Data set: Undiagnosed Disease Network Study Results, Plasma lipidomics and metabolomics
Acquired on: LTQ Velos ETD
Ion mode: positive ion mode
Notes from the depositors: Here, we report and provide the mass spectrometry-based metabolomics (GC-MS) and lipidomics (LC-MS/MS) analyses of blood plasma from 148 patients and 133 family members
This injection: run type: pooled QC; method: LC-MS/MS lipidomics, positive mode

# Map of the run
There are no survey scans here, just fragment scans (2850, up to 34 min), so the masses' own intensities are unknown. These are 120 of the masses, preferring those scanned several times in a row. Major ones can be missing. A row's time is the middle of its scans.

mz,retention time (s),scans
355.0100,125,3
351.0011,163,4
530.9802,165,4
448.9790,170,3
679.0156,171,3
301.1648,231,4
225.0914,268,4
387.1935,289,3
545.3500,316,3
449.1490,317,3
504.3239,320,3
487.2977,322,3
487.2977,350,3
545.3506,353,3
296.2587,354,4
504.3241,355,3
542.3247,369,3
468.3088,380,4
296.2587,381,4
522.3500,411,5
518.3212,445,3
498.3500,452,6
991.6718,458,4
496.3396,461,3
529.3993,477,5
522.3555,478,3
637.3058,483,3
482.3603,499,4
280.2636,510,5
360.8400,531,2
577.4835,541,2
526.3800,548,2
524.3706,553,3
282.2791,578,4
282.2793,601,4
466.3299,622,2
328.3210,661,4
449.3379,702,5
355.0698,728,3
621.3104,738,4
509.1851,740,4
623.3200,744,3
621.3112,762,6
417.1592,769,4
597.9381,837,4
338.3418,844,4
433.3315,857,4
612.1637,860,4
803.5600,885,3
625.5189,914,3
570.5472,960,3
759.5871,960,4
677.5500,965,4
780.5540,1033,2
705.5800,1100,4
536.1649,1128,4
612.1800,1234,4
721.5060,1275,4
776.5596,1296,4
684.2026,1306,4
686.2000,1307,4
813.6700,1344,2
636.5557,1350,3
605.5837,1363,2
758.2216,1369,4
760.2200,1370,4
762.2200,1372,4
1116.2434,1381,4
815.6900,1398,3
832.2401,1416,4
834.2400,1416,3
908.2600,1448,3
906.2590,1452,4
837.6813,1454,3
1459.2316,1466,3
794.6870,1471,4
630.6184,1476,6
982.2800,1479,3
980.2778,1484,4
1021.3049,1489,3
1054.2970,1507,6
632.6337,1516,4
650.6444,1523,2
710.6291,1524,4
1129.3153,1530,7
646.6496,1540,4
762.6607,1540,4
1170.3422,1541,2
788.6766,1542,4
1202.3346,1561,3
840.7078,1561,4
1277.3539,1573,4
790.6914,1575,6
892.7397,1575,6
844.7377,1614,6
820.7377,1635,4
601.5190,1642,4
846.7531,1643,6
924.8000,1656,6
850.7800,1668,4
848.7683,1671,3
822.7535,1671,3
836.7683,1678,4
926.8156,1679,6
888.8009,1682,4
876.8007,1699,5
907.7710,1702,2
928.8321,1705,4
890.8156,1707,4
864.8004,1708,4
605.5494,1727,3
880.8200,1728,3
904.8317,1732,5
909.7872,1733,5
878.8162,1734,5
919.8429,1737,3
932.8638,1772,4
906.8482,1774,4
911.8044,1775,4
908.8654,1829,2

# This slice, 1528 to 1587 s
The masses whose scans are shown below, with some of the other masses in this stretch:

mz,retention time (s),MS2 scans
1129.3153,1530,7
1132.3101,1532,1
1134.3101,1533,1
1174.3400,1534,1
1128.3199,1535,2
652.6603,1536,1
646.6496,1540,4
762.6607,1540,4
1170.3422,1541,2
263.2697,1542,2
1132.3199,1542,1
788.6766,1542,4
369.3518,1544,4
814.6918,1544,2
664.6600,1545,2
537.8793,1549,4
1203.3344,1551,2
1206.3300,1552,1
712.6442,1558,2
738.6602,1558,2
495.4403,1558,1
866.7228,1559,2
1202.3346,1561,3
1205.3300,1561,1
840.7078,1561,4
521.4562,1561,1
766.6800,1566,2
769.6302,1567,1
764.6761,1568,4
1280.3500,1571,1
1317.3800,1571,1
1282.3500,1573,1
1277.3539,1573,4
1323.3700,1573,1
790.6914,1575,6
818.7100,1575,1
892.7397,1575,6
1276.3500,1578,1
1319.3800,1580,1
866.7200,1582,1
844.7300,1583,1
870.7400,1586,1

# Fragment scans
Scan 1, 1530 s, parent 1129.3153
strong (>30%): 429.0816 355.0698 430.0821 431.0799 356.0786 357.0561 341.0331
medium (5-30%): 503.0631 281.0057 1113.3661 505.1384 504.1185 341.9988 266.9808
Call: Reads as siloxane background ion. This scan alone may not settle the call.

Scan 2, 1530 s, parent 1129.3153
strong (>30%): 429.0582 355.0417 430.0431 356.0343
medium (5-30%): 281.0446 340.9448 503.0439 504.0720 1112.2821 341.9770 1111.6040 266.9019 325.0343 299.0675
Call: Reads as siloxane background ion. This scan alone may not settle the call.

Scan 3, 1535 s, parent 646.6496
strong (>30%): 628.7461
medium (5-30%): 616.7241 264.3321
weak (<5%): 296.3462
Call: Reads as inorganic or metal-containing ion.

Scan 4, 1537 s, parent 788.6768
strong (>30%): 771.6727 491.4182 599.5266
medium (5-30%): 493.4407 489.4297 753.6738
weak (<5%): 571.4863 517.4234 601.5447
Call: Tentative composition C49H90NO6+.
Fragment ions:
  m/z 771.6727 C49H89NO5+•
  m/z 599.5266 C36H71O6+
  m/z 489.4297 C32H57O3+

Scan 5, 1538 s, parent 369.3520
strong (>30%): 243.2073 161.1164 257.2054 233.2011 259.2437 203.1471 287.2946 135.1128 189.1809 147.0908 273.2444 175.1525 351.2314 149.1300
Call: The ion is C27H45+. This scan alone may not settle the call.

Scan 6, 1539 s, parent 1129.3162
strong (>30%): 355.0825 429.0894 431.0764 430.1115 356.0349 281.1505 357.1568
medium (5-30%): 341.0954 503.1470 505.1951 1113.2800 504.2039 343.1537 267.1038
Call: Reads as siloxane background ion. This scan alone may not settle the call.

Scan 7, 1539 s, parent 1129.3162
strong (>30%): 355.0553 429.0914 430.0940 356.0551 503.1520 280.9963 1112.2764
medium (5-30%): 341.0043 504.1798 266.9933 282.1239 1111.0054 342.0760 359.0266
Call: Reads as siloxane background ion. This scan alone may not settle the call.

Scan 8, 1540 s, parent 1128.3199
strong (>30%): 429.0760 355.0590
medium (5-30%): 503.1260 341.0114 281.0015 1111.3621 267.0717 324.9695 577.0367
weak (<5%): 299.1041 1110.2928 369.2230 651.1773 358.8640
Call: Reads as siloxane background ion. This scan alone may not settle the call.

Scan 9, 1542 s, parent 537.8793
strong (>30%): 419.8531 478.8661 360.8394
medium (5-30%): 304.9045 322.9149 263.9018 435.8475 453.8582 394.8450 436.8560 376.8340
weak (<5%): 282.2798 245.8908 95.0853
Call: Reads as inorganic or metal-containing ion.

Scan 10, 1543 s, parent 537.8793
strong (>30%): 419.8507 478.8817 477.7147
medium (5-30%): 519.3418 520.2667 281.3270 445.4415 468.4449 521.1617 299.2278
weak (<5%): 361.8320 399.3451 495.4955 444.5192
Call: Reads as inorganic or metal-containing ion. This scan alone may not settle the call.

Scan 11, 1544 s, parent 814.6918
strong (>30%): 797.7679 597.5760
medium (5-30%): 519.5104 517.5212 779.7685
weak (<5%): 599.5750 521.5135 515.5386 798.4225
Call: The ion is C51H92NO6+. This scan alone may not settle the call. Some main peaks are unassigned, so the spectrum may be mixed.

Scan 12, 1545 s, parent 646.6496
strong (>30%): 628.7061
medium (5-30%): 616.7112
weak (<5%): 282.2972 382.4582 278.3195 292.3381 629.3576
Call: The ion is C43H84NO2+. This scan alone may not settle the call. Some main peaks are unassigned, so the spectrum may be mixed.

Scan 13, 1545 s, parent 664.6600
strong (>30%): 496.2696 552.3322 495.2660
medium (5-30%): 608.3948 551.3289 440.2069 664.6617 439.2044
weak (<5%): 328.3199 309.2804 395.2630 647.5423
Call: Tentative composition C43H86NO3+. Some main peaks are unassigned, so the spectrum may be mixed.

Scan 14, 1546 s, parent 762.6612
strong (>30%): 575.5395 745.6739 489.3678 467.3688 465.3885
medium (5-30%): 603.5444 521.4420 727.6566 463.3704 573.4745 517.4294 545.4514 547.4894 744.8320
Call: Tentative composition C47H88NO6+.

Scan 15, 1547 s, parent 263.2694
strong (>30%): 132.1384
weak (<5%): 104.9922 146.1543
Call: Tentative composition C14H35N2O2+.
Fragment ions:
  m/z 132.1384 C7H18NO+

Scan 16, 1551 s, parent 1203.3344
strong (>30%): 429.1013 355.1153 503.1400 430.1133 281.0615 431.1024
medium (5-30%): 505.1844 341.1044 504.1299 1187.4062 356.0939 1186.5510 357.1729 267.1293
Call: Reads as siloxane background ion. This scan alone may not settle the call.

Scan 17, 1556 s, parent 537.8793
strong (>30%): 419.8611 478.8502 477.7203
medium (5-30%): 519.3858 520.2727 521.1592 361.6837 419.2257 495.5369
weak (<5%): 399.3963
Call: Reads as inorganic or metal-containing ion.

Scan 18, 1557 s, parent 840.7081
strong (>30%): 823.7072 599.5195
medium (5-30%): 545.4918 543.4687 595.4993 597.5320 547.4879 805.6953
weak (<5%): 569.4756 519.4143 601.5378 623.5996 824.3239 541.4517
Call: Tentative composition C53H94NO6+.
Fragment ions:
  m/z 823.7072 C53H93NO5+•
  m/z 547.4879 C39H63O+
  m/z 545.4918 C36H65O3+

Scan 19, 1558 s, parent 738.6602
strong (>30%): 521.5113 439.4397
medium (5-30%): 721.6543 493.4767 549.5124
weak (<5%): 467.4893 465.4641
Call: The ion is C45H88NO6+. This scan alone may not settle the call.

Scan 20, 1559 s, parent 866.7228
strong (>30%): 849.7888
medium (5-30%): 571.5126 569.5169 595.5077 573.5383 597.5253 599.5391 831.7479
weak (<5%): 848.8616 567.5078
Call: Tentative composition C55H96NO6+. Some main peaks are unassigned, so the spectrum may be mixed.

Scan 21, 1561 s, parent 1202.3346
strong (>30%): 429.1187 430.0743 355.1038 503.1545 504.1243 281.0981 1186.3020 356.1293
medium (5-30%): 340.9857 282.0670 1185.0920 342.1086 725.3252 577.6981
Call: Reads as siloxane background ion. This scan alone may not settle the call.

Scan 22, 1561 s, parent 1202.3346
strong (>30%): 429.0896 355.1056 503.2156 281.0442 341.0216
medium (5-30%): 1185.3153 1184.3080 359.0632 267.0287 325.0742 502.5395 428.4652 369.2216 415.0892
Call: Reads as siloxane background ion. This scan alone may not settle the call.

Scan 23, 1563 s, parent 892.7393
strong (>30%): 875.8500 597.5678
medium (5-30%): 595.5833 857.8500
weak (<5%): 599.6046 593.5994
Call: Tentative composition C57H98NO6+. This scan alone may not settle the call. Some main peaks are unassigned, so the spectrum may be mixed.

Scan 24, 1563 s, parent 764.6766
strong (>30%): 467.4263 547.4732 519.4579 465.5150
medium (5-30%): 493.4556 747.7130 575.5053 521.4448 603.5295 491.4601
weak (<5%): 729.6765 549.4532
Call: The ion is C47H90NO6+.

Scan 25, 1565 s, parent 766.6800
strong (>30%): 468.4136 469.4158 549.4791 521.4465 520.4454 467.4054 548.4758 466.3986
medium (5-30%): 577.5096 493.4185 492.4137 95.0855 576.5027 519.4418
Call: Tentative composition C47H90NO6+. What was isolated is the M+2 isotope of that ion.

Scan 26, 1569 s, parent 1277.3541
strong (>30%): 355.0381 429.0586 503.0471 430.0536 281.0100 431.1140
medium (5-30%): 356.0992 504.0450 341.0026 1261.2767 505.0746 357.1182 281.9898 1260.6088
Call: Reads as siloxane background ion. This scan alone may not settle the call.

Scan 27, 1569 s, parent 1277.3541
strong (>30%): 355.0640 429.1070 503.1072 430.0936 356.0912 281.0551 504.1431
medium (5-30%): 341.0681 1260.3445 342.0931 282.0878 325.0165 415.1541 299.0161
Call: Reads as siloxane background ion. This scan alone may not settle the call.

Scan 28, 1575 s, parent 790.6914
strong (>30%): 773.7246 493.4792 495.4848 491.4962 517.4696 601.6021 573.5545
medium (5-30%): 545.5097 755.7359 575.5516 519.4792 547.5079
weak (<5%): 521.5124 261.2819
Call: Tentative composition C49H92NO6+. This scan alone may not settle the call.

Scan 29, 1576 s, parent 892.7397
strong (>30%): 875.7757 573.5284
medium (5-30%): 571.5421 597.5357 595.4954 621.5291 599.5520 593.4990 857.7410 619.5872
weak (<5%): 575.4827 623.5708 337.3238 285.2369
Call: Tentative composition C57H98NO6+.

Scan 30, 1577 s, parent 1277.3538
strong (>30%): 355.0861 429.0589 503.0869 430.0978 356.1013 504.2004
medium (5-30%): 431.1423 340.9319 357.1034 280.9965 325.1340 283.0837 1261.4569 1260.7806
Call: Reads as siloxane background ion. This scan alone may not settle the call.

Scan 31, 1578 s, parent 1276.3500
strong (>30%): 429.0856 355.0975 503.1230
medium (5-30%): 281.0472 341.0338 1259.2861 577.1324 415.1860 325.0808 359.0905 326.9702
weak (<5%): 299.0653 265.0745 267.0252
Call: Reads as siloxane background ion. This scan alone may not settle the call.

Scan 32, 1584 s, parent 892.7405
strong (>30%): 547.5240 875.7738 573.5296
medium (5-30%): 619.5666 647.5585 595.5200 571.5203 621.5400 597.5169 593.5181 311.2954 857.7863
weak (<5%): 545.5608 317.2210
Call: Tentative composition C57H98NO6+. This scan alone may not settle the call.
Fragment ions:
  m/z 647.5585 C41H75O5+
  m/z 619.5666 C40H75O4+
  m/z 573.5296 C41H67N+•
  m/z 547.5240 C40H67+
  m/z 311.2954 C20H39O2+

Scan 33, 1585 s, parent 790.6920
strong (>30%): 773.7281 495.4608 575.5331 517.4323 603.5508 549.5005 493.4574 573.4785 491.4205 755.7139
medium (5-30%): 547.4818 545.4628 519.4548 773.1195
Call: Tentative composition C49H92NO6+.

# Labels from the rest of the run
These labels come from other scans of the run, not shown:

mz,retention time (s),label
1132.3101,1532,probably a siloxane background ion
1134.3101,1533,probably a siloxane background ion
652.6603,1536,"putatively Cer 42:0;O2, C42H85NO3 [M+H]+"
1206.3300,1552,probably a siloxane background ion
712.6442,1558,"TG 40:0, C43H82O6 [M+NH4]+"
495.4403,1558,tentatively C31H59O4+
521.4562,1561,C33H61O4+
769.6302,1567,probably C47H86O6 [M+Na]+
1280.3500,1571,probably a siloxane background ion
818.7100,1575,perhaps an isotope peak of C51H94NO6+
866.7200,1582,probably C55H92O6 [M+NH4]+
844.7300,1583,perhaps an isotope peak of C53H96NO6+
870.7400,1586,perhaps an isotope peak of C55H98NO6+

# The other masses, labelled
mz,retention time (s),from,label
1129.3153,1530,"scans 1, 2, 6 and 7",probably a siloxane background ion
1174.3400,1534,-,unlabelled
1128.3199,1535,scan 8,probably a siloxane background ion
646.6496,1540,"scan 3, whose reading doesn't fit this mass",unlabelled
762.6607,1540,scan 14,tentatively C47H88NO6+
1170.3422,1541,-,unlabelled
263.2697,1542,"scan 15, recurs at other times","tentatively C14H35N2O2+ (perhaps background, or a peak's tail)"
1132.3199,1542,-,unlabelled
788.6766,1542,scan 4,tentatively C49H90NO6+
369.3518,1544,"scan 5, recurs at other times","probably C27H45+ (perhaps background, or a peak's tail)"
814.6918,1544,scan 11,probably C51H92NO6+ (the spectrum may be mixed)
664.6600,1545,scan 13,tentatively C43H86NO3+ (the spectrum may be mixed)
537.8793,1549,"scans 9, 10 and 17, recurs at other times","probably an inorganic or metal-containing ion (perhaps background, or a peak's tail)"
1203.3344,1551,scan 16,probably a siloxane background ion
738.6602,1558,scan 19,probably C45H88NO6+
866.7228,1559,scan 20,tentatively C55H96NO6+ (the spectrum may be mixed)
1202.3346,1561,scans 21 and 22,probably a siloxane background ion
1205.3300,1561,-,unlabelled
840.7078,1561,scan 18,tentatively C53H94NO6+
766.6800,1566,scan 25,perhaps an isotope peak of C47H90NO6+
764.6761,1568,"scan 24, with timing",probably [M+NH4]+ of the molecule that gives 769.6302 (C47H86O6)
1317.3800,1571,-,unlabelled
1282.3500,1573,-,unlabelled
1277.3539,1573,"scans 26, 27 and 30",probably a siloxane background ion
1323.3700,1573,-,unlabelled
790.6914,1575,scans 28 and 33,tentatively C49H92NO6+
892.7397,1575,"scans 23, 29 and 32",tentatively C57H98NO6+ (the spectrum may be mixed)
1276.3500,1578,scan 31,probably a siloxane background ion
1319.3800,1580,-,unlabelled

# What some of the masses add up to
- At 1567 s, 2 masses probably come from one molecule, C47H86O6: 769.6302 [M+Na]+ and 764.6761 [M+NH4]+.